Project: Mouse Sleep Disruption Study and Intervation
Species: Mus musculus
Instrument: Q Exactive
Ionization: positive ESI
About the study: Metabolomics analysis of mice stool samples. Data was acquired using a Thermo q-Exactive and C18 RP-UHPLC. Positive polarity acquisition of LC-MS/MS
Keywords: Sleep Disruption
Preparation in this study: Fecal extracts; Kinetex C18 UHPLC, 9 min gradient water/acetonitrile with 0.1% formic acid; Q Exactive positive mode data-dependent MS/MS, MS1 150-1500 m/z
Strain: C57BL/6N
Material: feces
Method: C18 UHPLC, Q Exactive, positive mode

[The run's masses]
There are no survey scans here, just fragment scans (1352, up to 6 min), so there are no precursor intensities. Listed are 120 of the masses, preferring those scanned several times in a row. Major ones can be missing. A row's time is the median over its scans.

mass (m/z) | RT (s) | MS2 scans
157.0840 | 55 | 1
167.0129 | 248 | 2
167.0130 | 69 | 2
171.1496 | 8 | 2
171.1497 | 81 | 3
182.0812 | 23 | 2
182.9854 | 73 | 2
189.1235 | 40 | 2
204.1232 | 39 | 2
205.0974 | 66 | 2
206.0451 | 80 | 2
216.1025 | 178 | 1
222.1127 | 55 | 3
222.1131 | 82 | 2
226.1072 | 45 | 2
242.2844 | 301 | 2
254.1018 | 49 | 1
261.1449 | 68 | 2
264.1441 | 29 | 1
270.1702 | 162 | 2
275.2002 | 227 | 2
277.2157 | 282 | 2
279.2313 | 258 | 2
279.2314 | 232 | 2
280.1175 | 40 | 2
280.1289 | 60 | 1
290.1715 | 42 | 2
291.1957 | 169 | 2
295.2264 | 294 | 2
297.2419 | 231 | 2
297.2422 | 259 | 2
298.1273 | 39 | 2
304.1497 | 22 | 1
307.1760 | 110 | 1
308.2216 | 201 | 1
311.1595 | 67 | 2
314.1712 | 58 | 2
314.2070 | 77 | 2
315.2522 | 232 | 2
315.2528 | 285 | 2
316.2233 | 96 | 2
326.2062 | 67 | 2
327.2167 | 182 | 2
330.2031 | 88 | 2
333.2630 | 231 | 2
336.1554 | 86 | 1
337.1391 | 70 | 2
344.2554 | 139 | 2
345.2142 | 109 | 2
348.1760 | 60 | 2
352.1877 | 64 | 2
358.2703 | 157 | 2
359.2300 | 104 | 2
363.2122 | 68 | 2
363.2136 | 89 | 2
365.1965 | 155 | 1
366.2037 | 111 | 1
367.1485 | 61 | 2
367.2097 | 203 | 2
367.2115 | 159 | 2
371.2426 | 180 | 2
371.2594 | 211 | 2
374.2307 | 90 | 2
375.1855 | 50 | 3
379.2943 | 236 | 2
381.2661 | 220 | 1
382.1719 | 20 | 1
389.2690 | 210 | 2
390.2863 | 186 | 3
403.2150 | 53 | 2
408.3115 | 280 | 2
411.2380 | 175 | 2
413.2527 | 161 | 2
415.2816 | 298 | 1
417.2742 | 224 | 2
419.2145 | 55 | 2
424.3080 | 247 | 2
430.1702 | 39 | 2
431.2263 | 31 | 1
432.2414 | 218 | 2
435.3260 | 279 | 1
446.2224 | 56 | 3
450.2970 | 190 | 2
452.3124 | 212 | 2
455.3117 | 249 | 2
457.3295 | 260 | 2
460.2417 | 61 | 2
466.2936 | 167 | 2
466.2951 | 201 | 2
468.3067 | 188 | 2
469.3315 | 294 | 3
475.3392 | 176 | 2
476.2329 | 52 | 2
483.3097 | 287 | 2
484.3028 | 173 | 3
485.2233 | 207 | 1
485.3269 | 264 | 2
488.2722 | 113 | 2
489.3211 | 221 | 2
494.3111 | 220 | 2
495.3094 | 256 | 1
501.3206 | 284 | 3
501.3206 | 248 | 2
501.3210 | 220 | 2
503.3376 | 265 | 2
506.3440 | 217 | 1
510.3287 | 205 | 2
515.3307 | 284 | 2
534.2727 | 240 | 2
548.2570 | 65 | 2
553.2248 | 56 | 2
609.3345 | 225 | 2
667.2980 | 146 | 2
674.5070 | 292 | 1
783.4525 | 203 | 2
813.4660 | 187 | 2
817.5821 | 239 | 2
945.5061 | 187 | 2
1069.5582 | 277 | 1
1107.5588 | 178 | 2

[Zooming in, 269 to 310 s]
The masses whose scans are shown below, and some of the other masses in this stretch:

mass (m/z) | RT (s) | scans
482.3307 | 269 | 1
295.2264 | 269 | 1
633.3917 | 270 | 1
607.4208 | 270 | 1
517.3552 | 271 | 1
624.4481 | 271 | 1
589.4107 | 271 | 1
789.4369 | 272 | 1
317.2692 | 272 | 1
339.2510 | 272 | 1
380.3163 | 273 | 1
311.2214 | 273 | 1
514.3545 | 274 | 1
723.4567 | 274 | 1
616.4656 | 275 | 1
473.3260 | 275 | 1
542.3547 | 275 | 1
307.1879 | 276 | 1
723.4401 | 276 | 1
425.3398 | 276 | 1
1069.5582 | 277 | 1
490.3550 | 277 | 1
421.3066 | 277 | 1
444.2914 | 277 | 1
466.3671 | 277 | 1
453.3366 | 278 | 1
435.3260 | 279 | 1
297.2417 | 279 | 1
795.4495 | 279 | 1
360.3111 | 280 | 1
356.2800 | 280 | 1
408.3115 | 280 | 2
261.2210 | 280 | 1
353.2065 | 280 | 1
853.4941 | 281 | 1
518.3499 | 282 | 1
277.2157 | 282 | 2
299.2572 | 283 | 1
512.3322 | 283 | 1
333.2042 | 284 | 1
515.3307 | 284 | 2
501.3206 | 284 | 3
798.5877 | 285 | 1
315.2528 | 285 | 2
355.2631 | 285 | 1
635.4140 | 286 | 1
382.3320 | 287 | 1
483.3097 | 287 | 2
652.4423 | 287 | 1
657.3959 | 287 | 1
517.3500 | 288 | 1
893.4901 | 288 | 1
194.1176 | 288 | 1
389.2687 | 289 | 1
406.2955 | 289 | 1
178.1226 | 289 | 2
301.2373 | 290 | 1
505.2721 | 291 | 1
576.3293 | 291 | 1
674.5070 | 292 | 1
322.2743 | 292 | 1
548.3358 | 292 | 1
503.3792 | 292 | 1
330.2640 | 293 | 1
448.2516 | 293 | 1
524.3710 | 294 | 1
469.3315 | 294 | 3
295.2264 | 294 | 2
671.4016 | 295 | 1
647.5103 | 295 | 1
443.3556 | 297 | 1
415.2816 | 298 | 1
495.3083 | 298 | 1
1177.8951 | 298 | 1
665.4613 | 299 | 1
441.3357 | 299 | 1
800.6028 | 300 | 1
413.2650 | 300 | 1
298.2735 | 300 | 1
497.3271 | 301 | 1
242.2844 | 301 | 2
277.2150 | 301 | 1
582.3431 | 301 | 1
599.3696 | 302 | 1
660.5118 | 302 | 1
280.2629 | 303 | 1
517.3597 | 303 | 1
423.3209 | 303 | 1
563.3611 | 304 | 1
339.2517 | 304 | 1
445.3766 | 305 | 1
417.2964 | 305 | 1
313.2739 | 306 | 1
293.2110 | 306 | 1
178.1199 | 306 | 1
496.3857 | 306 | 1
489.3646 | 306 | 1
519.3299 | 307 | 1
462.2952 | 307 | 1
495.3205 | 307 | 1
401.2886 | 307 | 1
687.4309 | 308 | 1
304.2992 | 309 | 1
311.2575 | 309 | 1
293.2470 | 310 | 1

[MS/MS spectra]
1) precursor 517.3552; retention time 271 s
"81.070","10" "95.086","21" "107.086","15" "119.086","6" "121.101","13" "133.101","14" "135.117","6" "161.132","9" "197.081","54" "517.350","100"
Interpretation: Best ion formula, uncertain: C31H49O6+.
Annotated peaks: m/z 517.350 C31H49O6+ precursor; m/z 197.081 C10H13O4+; m/z 161.132 C12H17+; m/z 135.117 C10H15+; m/z 133.101 C10H13+; m/z 121.101 C9H13+; m/z 119.086 C9H11+; m/z 107.086 C8H11+; m/z 95.086 C7H11+; m/z 81.070 C6H9+

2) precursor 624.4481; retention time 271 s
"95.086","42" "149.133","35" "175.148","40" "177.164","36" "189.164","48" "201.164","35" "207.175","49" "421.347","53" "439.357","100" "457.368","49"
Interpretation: C35H62NO8+; most likely C35H58O8 as [M+NH4]+. No structure assigned. Class: Prenol lipids.
Annotated peaks: m/z 457.368 C30H49O3+; m/z 207.175 C14H23O+; m/z 201.164 C15H21+; m/z 189.164 C14H21+; m/z 177.164 C13H21+; m/z 175.148 C13H19+; m/z 149.133 C11H17+; m/z 95.086 C7H11+
Candidates for C35H58O8 [M+NH4]+, with the chance of each: CC1(C)CC2C3=CCC4C5(C)CCC(O)C(C)(CO)C5CCC4(C)C3(C)CCC2(C)C(OC2OCC(O)C(O)C2O)C1O: 0.13; CC1(C)CC2C3=CCC4C5(C)CCC(O)C(C)(CO)C5CCC4(C)C3(C)CCC2(C)C(O)C1OC1OCC(O)C(O)C1O: 0.05; something else: 0.82

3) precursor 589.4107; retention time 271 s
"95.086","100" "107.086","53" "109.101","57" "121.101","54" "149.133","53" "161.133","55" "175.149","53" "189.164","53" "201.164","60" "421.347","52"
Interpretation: Ion formula C35H57O7+; adduct and structure open. Class: Prenol lipids.
Annotated peaks: m/z 421.347 C30H45O+; m/z 201.164 C15H21+; m/z 189.164 C14H21+; m/z 175.149 C13H19+; m/z 161.133 C12H17+; m/z 149.133 C11H17+; m/z 121.101 C9H13+; m/z 109.101 C8H13+; m/z 107.086 C8H11+; m/z 95.086 C7H11+

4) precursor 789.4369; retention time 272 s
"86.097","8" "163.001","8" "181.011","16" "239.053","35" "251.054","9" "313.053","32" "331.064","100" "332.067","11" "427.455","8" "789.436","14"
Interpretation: C41H66NaO13+; most likely C41H66O13 as [M+Na]+. No structure assigned.
Annotated peaks: m/z 789.436 C41H66NaO13+ precursor; m/z 427.455 C28H59O2+; m/z 313.053 C11H14NaO9+; m/z 239.053 C9H12NaO6+; m/z 181.011 C6H6NaO5+; m/z 163.001 C6H4NaO4+

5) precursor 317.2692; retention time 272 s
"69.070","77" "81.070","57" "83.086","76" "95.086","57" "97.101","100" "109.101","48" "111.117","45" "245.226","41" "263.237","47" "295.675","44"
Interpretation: Likely 9,10-Dihydroxystearic acid, CCCCCCCCC(O)C(O)CCCCCCCC(=O)O or a close isomer (C18H36O4, [M+H]+). Class: Fatty Acyls.
Annotated peaks: m/z 263.237 C18H31O+ loss of 3 H2O; m/z 245.226 C18H29+; m/z 111.117 C8H15+; m/z 109.101 C8H13+; m/z 97.101 C7H13+; m/z 95.086 C7H11+; m/z 83.086 C6H11+; m/z 81.070 C6H9+; m/z 69.070 C5H9+

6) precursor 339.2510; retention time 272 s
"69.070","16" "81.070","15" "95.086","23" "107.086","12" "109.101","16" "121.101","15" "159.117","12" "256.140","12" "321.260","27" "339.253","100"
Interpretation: Comes out with scan 5, and the two masses fit one molecule, C18H36O4, as [M+H]+ there and [M+Na]+ here. So this ion is probably C18H36NaO4+.
Annotated peaks: m/z 339.253 C18H36NaO4+ precursor; m/z 159.117 C12H15+; m/z 121.101 C9H13+; m/z 109.101 C8H13+; m/z 107.086 C8H11+; m/z 95.086 C7H11+; m/z 81.070 C6H9+; m/z 69.070 C5H9+

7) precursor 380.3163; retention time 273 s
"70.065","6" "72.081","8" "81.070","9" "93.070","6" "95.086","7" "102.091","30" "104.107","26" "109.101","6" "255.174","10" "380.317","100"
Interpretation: Ion formula C23H42NO3+; adduct and structure open.
Annotated peaks: m/z 380.317 C23H42NO3+ precursor; m/z 109.101 C8H13+; m/z 104.107 C5H14NO+; m/z 102.091 C5H12NO+; m/z 95.086 C7H11+; m/z 93.070 C7H9+; m/z 81.070 C6H9+; m/z 72.081 C4H10N+; m/z 70.065 C4H8N+

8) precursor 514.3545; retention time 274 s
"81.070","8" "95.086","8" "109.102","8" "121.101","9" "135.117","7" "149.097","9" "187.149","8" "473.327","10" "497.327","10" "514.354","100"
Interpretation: Best ion formula, uncertain: C28H52NO5S+. A better scan would help confirm this.
Annotated peaks: m/z 514.354 C28H52NO5S+ precursor; m/z 497.327 C28H49O5S+ loss of NH3; m/z 473.327 C26H49O5S+ loss of C2H3N; m/z 187.149 C14H19+; m/z 149.097 C10H13O+; m/z 135.117 C10H15+; m/z 121.101 C9H13+; m/z 109.102 C8H13+; m/z 95.086 C7H11+; m/z 81.070 C6H9+

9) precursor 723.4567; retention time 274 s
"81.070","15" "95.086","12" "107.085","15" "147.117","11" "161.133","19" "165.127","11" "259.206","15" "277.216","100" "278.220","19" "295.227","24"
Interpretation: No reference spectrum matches. No confident formula. Fragments with one fitting formula: 161.133 C12H17+, 147.117 C11H15+, 107.085 C8H11+, 95.086 C7H11+, 81.070 C6H9+.

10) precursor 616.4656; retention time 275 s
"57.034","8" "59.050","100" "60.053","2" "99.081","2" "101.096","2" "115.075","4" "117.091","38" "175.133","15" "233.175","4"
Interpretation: [M+NH4]+ of C30H62O11, probably PPG (10), CC(O)COC(C)COC(C)COC(C)COC(C)COC(C)COC(C)COC(C)COC(C)COC(C)CO. Class: Organooxygen compounds.
Annotated peaks: m/z 233.175 C12H25O4+; m/z 175.133 C9H19O3+; m/z 117.091 C6H13O2+; m/z 59.050 C3H7O+; m/z 57.034 C3H5O+
Candidates for C30H62O11 [M+NH4]+, with the chance of each: PPG (10), CC(O)COC(C)COC(C)COC(C)COC(C)COC(C)COC(C)COC(C)COC(C)COC(C)CO: 0.81; CC(O)COC(C)COC(C)COC(C)COC(C)COCC(C)OCC(C)OCC(C)OCC(C)OCC(C)O: 0.06; something else: 0.13

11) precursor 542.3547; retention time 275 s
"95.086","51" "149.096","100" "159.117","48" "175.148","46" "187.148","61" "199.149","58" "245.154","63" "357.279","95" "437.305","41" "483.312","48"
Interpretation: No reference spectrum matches. No confident formula. Fragments with one fitting formula: 159.117 C12H15+, 95.086 C7H11+.

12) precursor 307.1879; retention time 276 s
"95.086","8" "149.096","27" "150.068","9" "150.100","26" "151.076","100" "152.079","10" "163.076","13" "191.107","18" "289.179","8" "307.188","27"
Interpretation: C18H27O4+; most likely C18H26O4 as [M+H]+. No structure assigned.
Annotated peaks: m/z 307.188 C18H27O4+ precursor; m/z 289.179 C18H25O3+ loss of H2O; m/z 191.107 C12H15O2+; m/z 163.076 C10H11O2+; m/z 151.076 C9H11O2+; m/z 149.096 C10H13O+; m/z 95.086 C7H11+
Candidates for C18H26O4 [M+H]+, with the chance of each: 5'-Carboxy-gamma-chromanol, Cc1c(O)cc2c(c1C)OC(C)(CCCC(C)C(=O)O)CC2: 0.48; something else: 0.52

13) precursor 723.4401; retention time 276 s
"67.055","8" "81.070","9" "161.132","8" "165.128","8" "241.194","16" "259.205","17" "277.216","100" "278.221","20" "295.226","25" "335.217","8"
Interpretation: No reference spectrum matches. No confident formula. Fragments with one fitting formula: 161.132 C12H17+, 81.070 C6H9+, 67.055 C5H7+.

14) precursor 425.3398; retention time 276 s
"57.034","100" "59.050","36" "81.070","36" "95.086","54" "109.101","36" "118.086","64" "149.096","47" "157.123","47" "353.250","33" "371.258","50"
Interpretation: Ion formula C29H45O2+; adduct and structure open. A better scan would help confirm this.
Annotated peaks: m/z 353.250 C24H33O2+ loss of C5H12; m/z 157.123 C9H17O2+; m/z 149.096 C10H13O+; m/z 109.101 C8H13+; m/z 95.086 C7H11+; m/z 81.070 C6H9+; m/z 59.050 C3H7O+; m/z 57.034 C3H5O+
Candidates, with the chance of each: CC(=O)C1CCC2(C=O)CCC3(C)C(CCC4C5(C)CCC(O)C(C)(C)C5CCC43C)C12 as [M+H-H2O]+: 0.08; C=C(C)C1CCC2(C=O)CCC3(C)C(CCC4C5(C)CCC(=O)C(C)C5CCC43C)C12 as [M+H]+: 0.06; something else: 0.86

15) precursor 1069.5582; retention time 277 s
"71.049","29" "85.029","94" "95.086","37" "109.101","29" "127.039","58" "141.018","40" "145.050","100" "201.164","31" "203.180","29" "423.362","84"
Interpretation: Likely Soyasaponin bg, CC1=C(O)C(=O)CC(OC2CC(C)(C)CC3C4=CCC5C6(C)CCC(OC7OC(C(=O)O)C(O)C(O)C7OC7OC(CO)C(O)C(O)C7OC7OC(C)C(O)C(O)C7O)C(C)(CO)C6CCC5(C)C4(C)CCC23C)O1 or a close isomer (C54H84O21, [M+H]+).
Annotated peaks: m/z 423.362 C30H47O+; m/z 203.180 C15H23+; m/z 201.164 C15H21+; m/z 145.050 C6H9O4+; m/z 141.018 C6H5O4+; m/z 127.039 C6H7O3+; m/z 109.101 C8H13+; m/z 95.086 C7H11+; m/z 85.029 C4H5O2+; m/z 71.049 C4H7O+
Candidates, with the chance of each: Soyasaponin bg, CC1=C(O)C(=O)CC(OC2CC(C)(C)CC3C4=CCC5C6(C)CCC(OC7OC(C(=O)O)C(O)C(O)C7OC7OC(CO)C(O)C(O)C7OC7OC(C)C(O)C(O)C7O)C(C)(CO)C6CCC5(C)C4(C)CCC23C)O1 as [M+H]+: 0.21; Primulic acid, CC1OC(OC2C(OC3CCC4(C)C(CCC5(C)C4CC=C4C6CC(C)(C)CCC6(CO)C(O)CC45C)C3(C)C)OC(C(=O)O)C(OC3OC(COC4OC(CO)C(O)C(O)C4O)C(O)C(O)C3O)C2O)C(O)C(O)C1O as [M+H-2H2O]+: 0.03; something else: 0.76

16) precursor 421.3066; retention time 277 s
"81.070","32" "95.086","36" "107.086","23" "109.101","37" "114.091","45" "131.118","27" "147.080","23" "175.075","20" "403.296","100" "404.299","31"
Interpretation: C24H41N2O4+; most likely C24H40N2O4 as [M+H]+. No structure assigned. A better scan would help confirm this.
Annotated peaks: m/z 403.296 C24H39N2O3+ loss of H2O; m/z 175.075 C11H11O2+; m/z 147.080 C10H11O+; m/z 131.118 C6H15N2O+; m/z 114.091 C6H12NO+; m/z 109.101 C8H13+; m/z 107.086 C8H11+; m/z 95.086 C7H11+; m/z 81.070 C6H9+

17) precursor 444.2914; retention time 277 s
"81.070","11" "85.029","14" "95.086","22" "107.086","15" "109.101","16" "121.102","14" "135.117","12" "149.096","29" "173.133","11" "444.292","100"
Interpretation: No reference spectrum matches. Formula candidates: C30H38NO2+, score 0.30. Fragments with one fitting formula: 173.133 C13H17+, 135.117 C10H15+, 121.102 C9H13+, 109.101 C8H13+, 107.086 C8H11+, 95.086 C7H11+, 85.029 C4H5O2+, 81.070 C6H9+.

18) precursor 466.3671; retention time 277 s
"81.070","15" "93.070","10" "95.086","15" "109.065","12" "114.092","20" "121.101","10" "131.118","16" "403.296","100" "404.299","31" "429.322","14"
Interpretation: Best ion formula, uncertain: C31H48NO2+. Another ion of the same compound would help confirm this.

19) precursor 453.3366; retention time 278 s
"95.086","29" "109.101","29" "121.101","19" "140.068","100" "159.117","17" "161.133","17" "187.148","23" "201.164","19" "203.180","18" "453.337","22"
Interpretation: Ion formula C30H45O3+; adduct and structure open.
Annotated peaks: m/z 453.337 C30H45O3+ precursor; m/z 203.180 C15H23+; m/z 201.164 C15H21+; m/z 187.148 C14H19+; m/z 161.133 C12H17+; m/z 159.117 C12H15+; m/z 121.101 C9H13+; m/z 109.101 C8H13+; m/z 95.086 C7H11+

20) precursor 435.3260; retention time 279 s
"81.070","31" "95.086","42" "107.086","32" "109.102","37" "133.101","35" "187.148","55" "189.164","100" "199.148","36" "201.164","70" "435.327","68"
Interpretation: Ion formula C30H43O2+; adduct and structure open.
Annotated peaks: m/z 435.327 C30H43O2+ precursor; m/z 201.164 C15H21+; m/z 199.148 C15H19+; m/z 189.164 C14H21+; m/z 187.148 C14H19+; m/z 133.101 C10H13+; m/z 109.102 C8H13+; m/z 107.086 C8H11+; m/z 95.086 C7H11+; m/z 81.070 C6H9+

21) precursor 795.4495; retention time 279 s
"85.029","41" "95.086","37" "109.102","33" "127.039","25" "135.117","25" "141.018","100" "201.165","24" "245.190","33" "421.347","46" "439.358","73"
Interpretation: C42H66O14, [M+H]+: Olean-12-en-28-oic acid, 3-[(3-O-beta-D-glucopyranosyl-beta-D-glucopyranuronosyl)oxy]-, (3beta)- or an isomer (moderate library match). CC12CCC(OC3OC(C(=O)O)C(O)C(OC4OC(CO)C(O)C(O)C4O)C3O)C(C)(C)C1CCC1(C)C2CC=C2C3CC(C)(C)CCC3(C(=O)O)CCC21C The isomer Wedelin (CC1(C)CCC2(C(=O)OC3OC(CO)C(O)C(O)C3O)CCC3(C)C(=CCC4C5(C)CCC(OC6OC(C(=O)O)C(O)C(O)C6O)C(C)(C)C5CCC43C)C2C1) fits about as well. (Prenol lipids).
Annotated peaks: m/z 439.358 C30H47O2+; m/z 201.165 C15H21+; m/z 141.018 C6H5O4+; m/z 135.117 C10H15+; m/z 127.039 C6H7O3+; m/z 109.102 C8H13+; m/z 95.086 C7H11+; m/z 85.029 C4H5O2+

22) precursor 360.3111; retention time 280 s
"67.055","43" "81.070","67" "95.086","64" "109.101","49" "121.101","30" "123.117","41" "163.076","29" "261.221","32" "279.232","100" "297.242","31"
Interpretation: C20H42NO4+; most likely C20H38O4 as [M+NH4]+. No structure assigned.
Annotated peaks: m/z 297.242 C18H33O3+; m/z 279.232 C18H31O2+; m/z 261.221 C18H29O+; m/z 123.117 C9H15+; m/z 121.101 C9H13+; m/z 109.101 C8H13+; m/z 95.086 C7H11+; m/z 81.070 C6H9+; m/z 67.055 C5H7+

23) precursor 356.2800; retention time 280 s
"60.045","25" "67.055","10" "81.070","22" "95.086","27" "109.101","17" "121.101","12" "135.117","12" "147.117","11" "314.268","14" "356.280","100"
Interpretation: C20H38NO4+; most likely C20H37NO4 as [M+H]+. No structure assigned.
Annotated peaks: m/z 356.280 C20H38NO4+ precursor; m/z 314.268 C18H36NO3+ loss of C2H2O; m/z 147.117 C11H15+; m/z 135.117 C10H15+; m/z 121.101 C9H13+; m/z 109.101 C8H13+; m/z 95.086 C7H11+; m/z 81.070 C6H9+; m/z 67.055 C5H7+; m/z 60.045 C2H6NO+

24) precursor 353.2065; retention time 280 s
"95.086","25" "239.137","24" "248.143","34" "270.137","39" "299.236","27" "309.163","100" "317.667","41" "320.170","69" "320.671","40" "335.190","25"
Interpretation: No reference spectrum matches. No confident formula. Fragments with one fitting formula: 95.086 C7H11+.

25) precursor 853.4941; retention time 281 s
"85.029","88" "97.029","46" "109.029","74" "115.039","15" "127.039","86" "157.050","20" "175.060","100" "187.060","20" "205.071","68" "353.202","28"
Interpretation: Best ion formula, uncertain: C45H73O15+. A better scan would help confirm this.
Annotated peaks: m/z 205.071 C8H13O6+; m/z 187.060 C8H11O5+; m/z 175.060 C7H11O5+; m/z 157.050 C7H9O4+; m/z 127.039 C6H7O3+; m/z 115.039 C5H7O3+; m/z 109.029 C6H5O2+; m/z 97.029 C5H5O2+; m/z 85.029 C4H5O2+

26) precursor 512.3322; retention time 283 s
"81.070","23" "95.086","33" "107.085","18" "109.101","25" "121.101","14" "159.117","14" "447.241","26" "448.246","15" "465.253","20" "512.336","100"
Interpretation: Best ion formula, uncertain: C29H47NNaO5+. Another ion of the same compound would help confirm this.
Annotated peaks: m/z 512.336 C29H47NNaO5+ precursor; m/z 159.117 C12H15+; m/z 121.101 C9H13+; m/z 109.101 C8H13+; m/z 107.085 C8H11+; m/z 95.086 C7H11+; m/z 81.070 C6H9+

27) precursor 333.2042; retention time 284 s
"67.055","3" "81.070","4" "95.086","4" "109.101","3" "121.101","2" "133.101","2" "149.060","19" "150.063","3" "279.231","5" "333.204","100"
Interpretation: C18H30NaO4+; most likely C18H30O4 as [M+Na]+. No structure assigned.
Annotated peaks: m/z 333.204 C18H30NaO4+ precursor; m/z 149.060 C9H9O2+; m/z 133.101 C10H13+; m/z 121.101 C9H13+; m/z 109.101 C8H13+; m/z 95.086 C7H11+; m/z 81.070 C6H9+; m/z 67.055 C5H7+

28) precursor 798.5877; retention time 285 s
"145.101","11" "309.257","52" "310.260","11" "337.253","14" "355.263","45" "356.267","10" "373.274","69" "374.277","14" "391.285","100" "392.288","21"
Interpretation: Likely 12-Ketolithocholic acid, CC(CCC(=O)O)C1CCC2C3CCC4CC(O)CCC4(C)C3CC(=O)C12C or a close isomer (C24H38O4, [2M+NH4]+). Class: Steroids and steroid derivatives. Another ion of the same compound would help confirm this.
Annotated peaks: m/z 391.285 C24H39O4+; m/z 373.274 C24H37O3+; m/z 355.263 C24H35O2+; m/z 337.253 C24H33O+; m/z 309.257 C23H33+; m/z 145.101 C11H13+

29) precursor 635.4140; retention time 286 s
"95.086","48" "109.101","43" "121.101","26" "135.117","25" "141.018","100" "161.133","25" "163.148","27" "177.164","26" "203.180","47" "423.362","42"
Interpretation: C36H59O9+; most likely C36H58O9 as [M+H]+. No structure assigned.
Annotated peaks: m/z 423.362 C30H47O+; m/z 203.180 C15H23+; m/z 177.164 C13H21+; m/z 163.148 C12H19+; m/z 161.133 C12H17+; m/z 141.018 C6H5O4+; m/z 135.117 C10H15+; m/z 121.101 C9H13+; m/z 109.101 C8H13+; m/z 95.086 C7H11+
Candidates for C36H58O9 [M+H]+, with the chance of each: soyasapogenol B 3-O-beta-glucuronide, CC1(C)CC(O)C2(C)CCC3(C)C(=CCC4C5(C)CCC(OC6OC(C(=O)O)C(O)C(O)C6O)C(C)(CO)C5CCC43C)C2C1: 0.17; something else: 0.83

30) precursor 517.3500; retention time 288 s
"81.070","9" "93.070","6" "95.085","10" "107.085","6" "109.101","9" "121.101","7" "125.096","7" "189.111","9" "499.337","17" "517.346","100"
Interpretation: Best ion formula, uncertain: C29H50NaO6+. A better scan would help confirm this.
Annotated peaks: m/z 517.346 C29H50NaO6+ precursor; m/z 499.337 C29H48NaO5+ loss of H2O; m/z 189.111 C9H17O4+; m/z 125.096 C8H13O+; m/z 121.101 C9H13+; m/z 109.101 C8H13+; m/z 107.085 C8H11+; m/z 95.085 C7H11+; m/z 93.070 C7H9+; m/z 81.070 C6H9+

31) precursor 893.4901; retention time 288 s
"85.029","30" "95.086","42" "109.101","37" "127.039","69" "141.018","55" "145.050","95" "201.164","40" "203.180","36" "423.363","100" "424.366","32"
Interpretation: Best ion formula, uncertain: C47H73O16+.
Annotated peaks: m/z 423.363 C30H47O+; m/z 203.180 C15H23+; m/z 201.164 C15H21+; m/z 145.050 C6H9O4+; m/z 141.018 C6H5O4+; m/z 127.039 C6H7O3+; m/z 109.101 C8H13+; m/z 95.086 C7H11+; m/z 85.029 C4H5O2+

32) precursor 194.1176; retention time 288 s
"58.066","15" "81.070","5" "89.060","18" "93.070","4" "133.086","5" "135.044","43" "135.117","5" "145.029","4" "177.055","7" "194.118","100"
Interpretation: Ion formula C11H16NO2+; adduct and structure open.
Annotated peaks: m/z 194.118 C11H16NO2+ precursor; m/z 135.117 C10H15+ loss of CHNO2; m/z 135.044 C8H7O2+ loss of C3H9N; m/z 93.070 C7H9+; m/z 81.070 C6H9+; m/z 58.066 C3H8N+
Candidates for C11H16NO2 [M]+, with the chance of each: (4-carboxyphenyl)methyl-trimethylazanium, C[N+](C)(C)Cc1ccc(C(=O)O)cc1: 0.15; something else: 0.85

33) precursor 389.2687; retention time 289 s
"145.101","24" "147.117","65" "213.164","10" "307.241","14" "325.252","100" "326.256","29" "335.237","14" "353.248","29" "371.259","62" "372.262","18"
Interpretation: Ion formula C24H37O4+; adduct and structure open. Class: Steroids and steroid derivatives.
Annotated peaks: m/z 371.259 C24H35O3+ loss of H2O; m/z 353.248 C24H33O2+ loss of 2 H2O; m/z 335.237 C24H31O+ loss of 3 H2O; m/z 325.252 C23H33O+ loss of CH2O2 + H2O; m/z 307.241 C23H31+; m/z 213.164 C16H21+; m/z 147.117 C11H15+; m/z 145.101 C11H13+

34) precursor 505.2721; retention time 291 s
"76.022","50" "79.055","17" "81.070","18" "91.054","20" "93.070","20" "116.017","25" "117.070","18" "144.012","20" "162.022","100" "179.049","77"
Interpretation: Best ion formula, uncertain: C27H41N2O5S+.
Annotated peaks: m/z 162.022 C5H8NO3S+; m/z 144.012 C5H6NO2S+; m/z 117.070 C9H9+; m/z 116.017 C4H6NOS+; m/z 93.070 C7H9+; m/z 91.054 C7H7+; m/z 81.070 C6H9+; m/z 79.055 C6H7+; m/z 76.022 C2H6NS+

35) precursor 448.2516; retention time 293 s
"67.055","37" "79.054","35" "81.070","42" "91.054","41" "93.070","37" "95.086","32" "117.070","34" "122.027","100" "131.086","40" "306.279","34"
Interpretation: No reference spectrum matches. Formula candidates: C25H38NO4S+, score 0.47. Fragments with one fitting formula: 131.086 C10H11+, 117.070 C9H9+, 95.086 C7H11+, 93.070 C7H9+, 91.054 C7H7+, 81.070 C6H9+, 79.054 C6H7+, 67.055 C5H7+. Possible markers: 91.054 (benzyl or tropylium).

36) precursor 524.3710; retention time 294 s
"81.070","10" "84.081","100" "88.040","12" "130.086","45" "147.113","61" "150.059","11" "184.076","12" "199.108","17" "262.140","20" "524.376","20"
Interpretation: C28H50N3O6+; most likely C28H49N3O6 as [M+H]+. No structure assigned.
Annotated peaks: m/z 262.140 C10H20N3O5+; m/z 199.108 C9H15N2O3+; m/z 184.076 C12H10NO+; m/z 147.113 C6H15N2O2+; m/z 130.086 C6H12NO2+; m/z 88.040 C3H6NO2+; m/z 84.081 C5H10N+; m/z 81.070 C6H9+

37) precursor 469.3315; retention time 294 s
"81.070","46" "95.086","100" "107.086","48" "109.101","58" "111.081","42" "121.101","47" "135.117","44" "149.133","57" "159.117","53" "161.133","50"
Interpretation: Ion formula C30H45O4+; adduct and structure open. Class: Prenol lipids.
Annotated peaks: m/z 161.133 C12H17+; m/z 159.117 C12H15+; m/z 149.133 C11H17+; m/z 135.117 C10H15+; m/z 121.101 C9H13+; m/z 111.081 C7H11O+; m/z 109.101 C8H13+; m/z 107.086 C8H11+; m/z 95.086 C7H11+; m/z 81.070 C6H9+

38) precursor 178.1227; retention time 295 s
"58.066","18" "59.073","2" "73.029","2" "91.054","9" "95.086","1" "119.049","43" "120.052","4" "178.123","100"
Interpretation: Ion formula C11H16NO+; adduct and structure open. Class: Benzene and substituted derivatives.
Annotated peaks: m/z 178.123 C11H16NO+ precursor; m/z 119.049 C8H7O+ loss of C3H9N; m/z 91.054 C7H7+ loss of C4H9NO; m/z 58.066 C3H8N+
Candidates for C11H16NO [M]+, with the chance of each: (3-formylphenyl)methyl-trimethylazanium, C[N+](C)(C)Cc1cccc(C=O)c1: 0.34; (2-formylphenyl)methyl-trimethylazanium, C[N+](C)(C)Cc1ccccc1C=O: 0.27; trimethyl(phenacyl)azanium, C[N+](C)(C)CC(=O)c1ccccc1: 0.16; (4-formylphenyl)methyl-trimethylazanium, C[N+](C)(C)Cc1ccc(C=O)cc1: 0.04; something else: 0.19

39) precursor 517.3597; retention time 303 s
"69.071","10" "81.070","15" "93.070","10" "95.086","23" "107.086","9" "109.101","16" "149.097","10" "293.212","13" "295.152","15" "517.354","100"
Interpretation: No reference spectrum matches. No confident formula. Fragments with one fitting formula: 109.101 C8H13+, 107.086 C8H11+, 95.086 C7H11+, 93.070 C7H9+, 81.070 C6H9+, 69.071 C5H9+.

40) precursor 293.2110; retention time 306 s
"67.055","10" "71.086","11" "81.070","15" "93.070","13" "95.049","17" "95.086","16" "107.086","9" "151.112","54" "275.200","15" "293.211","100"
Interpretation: Ion formula C18H29O3+; adduct and structure open.
Annotated peaks: m/z 293.211 C18H29O3+ precursor; m/z 275.200 C18H27O2+ loss of H2O; m/z 151.112 C10H15O+; m/z 107.086 C8H11+; m/z 95.086 C7H11+; m/z 95.049 C6H7O+; m/z 93.070 C7H9+; m/z 81.070 C6H9+; m/z 71.086 C5H11+; m/z 67.055 C5H7+

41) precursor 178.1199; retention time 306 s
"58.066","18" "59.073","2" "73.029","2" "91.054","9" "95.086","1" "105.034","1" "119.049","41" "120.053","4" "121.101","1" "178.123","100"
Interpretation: C11H16NO+; most likely C11H15NO as [M+H]+. No structure assigned.
Annotated peaks: m/z 178.123 C11H16NO+ precursor; m/z 119.049 C8H7O+ loss of C3H9N; m/z 91.054 C7H7+ loss of C4H9NO; m/z 58.066 C3H8N+

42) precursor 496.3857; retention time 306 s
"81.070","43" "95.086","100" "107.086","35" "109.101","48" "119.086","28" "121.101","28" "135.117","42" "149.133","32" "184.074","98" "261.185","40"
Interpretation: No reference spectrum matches. No confident formula. Fragments with one fitting formula: 149.133 C11H17+, 135.117 C10H15+, 121.101 C9H13+, 119.086 C9H11+, 109.101 C8H13+, 107.086 C8H11+, 95.086 C7H11+, 81.070 C6H9+.

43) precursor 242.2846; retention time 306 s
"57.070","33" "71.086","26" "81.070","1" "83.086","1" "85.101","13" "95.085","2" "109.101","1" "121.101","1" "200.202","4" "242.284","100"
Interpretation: Ion formula C16H36N+; adduct and structure open. Class: Organonitrogen compounds.
Annotated peaks: m/z 242.284 C16H36N+ precursor; m/z 85.101 C6H13+; m/z 83.086 C6H11+; m/z 71.086 C5H11+; m/z 57.070 C4H9+

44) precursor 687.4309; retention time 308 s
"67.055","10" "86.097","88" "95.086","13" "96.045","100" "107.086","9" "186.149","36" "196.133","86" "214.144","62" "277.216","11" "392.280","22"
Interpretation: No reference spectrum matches. No confident formula. Fragments with one fitting formula: 107.086 C8H11+, 95.086 C7H11+, 86.097 C5H12N+, 67.055 C5H7+. Possible markers: 86.097 (leucine or isoleucine immonium).

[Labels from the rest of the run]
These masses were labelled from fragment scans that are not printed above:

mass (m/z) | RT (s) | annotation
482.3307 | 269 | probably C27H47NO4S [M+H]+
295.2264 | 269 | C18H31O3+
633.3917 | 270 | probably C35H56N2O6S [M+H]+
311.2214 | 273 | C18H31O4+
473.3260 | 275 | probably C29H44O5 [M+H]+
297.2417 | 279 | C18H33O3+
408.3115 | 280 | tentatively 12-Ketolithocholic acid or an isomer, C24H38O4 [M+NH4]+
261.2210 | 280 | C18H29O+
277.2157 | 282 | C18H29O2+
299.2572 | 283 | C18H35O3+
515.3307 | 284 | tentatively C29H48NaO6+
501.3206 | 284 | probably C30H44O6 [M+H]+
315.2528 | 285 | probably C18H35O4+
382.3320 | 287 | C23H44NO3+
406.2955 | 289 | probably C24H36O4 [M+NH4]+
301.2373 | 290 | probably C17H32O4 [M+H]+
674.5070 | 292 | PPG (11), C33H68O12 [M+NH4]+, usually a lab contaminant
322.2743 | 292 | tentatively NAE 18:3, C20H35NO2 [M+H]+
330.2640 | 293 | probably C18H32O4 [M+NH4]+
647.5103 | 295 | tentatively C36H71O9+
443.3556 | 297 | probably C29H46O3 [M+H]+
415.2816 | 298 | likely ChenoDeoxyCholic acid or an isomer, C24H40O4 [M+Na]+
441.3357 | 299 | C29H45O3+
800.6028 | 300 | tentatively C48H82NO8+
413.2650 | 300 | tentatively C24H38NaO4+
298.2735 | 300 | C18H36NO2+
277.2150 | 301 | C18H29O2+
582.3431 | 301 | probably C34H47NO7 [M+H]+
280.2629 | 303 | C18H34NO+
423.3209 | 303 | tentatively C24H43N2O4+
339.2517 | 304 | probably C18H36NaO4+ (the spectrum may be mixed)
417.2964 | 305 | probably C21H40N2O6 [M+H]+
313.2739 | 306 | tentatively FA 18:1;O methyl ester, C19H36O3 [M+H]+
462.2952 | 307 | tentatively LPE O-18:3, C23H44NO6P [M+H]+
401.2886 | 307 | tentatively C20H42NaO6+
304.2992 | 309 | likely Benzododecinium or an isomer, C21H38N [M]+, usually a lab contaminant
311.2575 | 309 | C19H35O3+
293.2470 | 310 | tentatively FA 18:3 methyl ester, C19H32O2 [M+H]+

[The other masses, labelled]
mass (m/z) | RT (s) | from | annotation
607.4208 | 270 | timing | probably [M+H]+ of the molecule that gives 624.4481 (C35H58O8)
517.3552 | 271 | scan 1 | tentatively C31H49O6+
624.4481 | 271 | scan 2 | probably C35H58O8 [M+NH4]+
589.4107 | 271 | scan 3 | C35H57O7+
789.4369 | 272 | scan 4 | probably C41H66O13 [M+Na]+
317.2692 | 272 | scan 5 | likely 9,10-Dihydroxystearic acid or an isomer, C18H36O4 [M+H]+
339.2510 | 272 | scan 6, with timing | probably [M+Na]+ of the molecule that gives 317.2692 (likely 9,10-Dihydroxystearic acid or an isomer)
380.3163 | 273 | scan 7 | C23H42NO3+
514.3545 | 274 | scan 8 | tentatively C28H52NO5S+
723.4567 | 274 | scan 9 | unlabelled
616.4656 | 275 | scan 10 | likely PPG (10), C30H62O11 [M+NH4]+, usually a lab contaminant
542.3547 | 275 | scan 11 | unlabelled
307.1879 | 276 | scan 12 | probably C18H26O4 [M+H]+
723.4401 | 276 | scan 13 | unlabelled
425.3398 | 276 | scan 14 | probably C29H45O2+
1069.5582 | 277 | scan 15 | likely Soyasaponin bg or an isomer, C54H84O21 [M+H]+
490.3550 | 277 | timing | probably [M+NH4]+ of the molecule that gives 473.3260 (C29H44O5)
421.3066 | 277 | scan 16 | probably C24H40N2O4 [M+H]+
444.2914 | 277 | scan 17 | unlabelled
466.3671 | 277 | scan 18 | tentatively C31H48NO2+
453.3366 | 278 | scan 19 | C30H45O3+
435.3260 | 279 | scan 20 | C30H43O2+
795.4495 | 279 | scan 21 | tentatively Olean-12-en-28-oic acid, 3-[(3-O-beta-D-glucopyranosyl-beta-D-glucopyranuronosyl)oxy]-, (3beta)- or an isomer, C42H66O14 [M+H]+
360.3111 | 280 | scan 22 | probably C20H38O4 [M+NH4]+
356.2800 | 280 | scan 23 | probably C20H37NO4 [M+H]+
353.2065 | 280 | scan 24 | unlabelled
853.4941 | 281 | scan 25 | tentatively C45H73O15+
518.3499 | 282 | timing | probably [M+NH4]+ of the molecule that gives 501.3206 (C30H44O6)
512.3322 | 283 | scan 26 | tentatively C29H47NNaO5+
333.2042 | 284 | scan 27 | probably C18H30O4 [M+Na]+
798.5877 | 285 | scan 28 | likely 12-Ketolithocholic acid or an isomer, C24H38O4 [2M+NH4]+
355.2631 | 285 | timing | probably [M+H-2H2O]+ of the molecule that gives 798.5877 (likely 12-Ketolithocholic acid or an isomer)
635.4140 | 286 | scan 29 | probably C36H58O9 [M+H]+
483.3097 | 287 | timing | probably [M+H-H2O]+ of the molecule that gives 501.3206 (C30H44O6)
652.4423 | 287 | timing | probably [M+NH4]+ of the molecule that gives 635.4140 (C36H58O9)
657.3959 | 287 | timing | probably [M+Na]+ of the molecule that gives 635.4140 (C36H58O9)
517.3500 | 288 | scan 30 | tentatively C29H50NaO6+
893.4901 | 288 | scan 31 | tentatively C47H73O16+
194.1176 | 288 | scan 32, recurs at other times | C11H16NO2+ (perhaps background, or a peak's tail)
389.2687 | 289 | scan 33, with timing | probably [M+H]+ of the molecule that gives 406.2955 (C24H36O4)
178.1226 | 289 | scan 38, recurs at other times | C11H16NO+ (perhaps background, or a peak's tail)
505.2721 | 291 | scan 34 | tentatively C27H41N2O5S+
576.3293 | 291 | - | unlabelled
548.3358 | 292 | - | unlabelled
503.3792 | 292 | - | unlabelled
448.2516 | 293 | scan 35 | unlabelled
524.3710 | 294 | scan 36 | probably C28H49N3O6 [M+H]+
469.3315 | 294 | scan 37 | C30H45O4+
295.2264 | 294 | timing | probably [M+H-H2O]+ of the molecule that gives 330.2640 (C18H32O4)
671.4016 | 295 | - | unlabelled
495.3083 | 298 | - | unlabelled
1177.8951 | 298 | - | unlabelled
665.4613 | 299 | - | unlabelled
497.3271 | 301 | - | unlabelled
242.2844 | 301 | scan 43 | C16H36N+
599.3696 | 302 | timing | probably [M+NH4]+ of the molecule that gives 582.3431 (C34H47NO7)
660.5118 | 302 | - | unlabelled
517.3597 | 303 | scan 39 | unlabelled
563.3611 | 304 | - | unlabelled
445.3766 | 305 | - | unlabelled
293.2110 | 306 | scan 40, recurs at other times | C18H29O3+ (perhaps background, or a peak's tail)
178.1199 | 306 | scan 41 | probably C11H15NO [M+H]+
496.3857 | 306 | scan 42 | unlabelled
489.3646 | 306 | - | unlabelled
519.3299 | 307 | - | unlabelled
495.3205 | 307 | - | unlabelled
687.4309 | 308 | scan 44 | unlabelled

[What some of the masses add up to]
- At 271 s, 2 masses probably come from one molecule, C35H58O8: 624.4481 [M+NH4]+ and 607.4208 [M+H]+.
- At 272 s, 2 masses probably come from one molecule, likely 9,10-Dihydroxystearic acid or an isomer (C18H36O4): 317.2692 [M+H]+ and 339.2510 [M+Na]+.
- At 275 s, 2 masses probably come from one molecule, C29H44O5: 473.3260 [M+H]+ and 490.3550 [M+NH4]+.
- At 284 s, 3 masses probably come from one molecule, C30H44O6: 501.3206 [M+H]+, 518.3499 [M+NH4]+ and 483.3097 [M+H-H2O]+.
- At 285 s, 2 masses probably come from one molecule, likely 12-Ketolithocholic acid or an isomer (C24H38O4): 798.5877 [2M+NH4]+ and 355.2631 [M+H-2H2O]+.
- At 286 s, 3 masses probably come from one molecule, C36H58O9: 635.4140 [M+H]+, 657.3959 [M+Na]+ and 652.4423 [M+NH4]+.
- At 289 s, 2 masses probably come from one molecule, C24H36O4: 406.2955 [M+NH4]+ and 389.2687 [M+H]+.
- At 293 s, 2 masses probably come from one molecule, C18H32O4: 330.2640 [M+NH4]+ and 295.2264 [M+H-H2O]+.
- At 301 s, 2 masses probably come from one molecule, C34H47NO7: 582.3431 [M+H]+ and 599.3696 [M+NH4]+.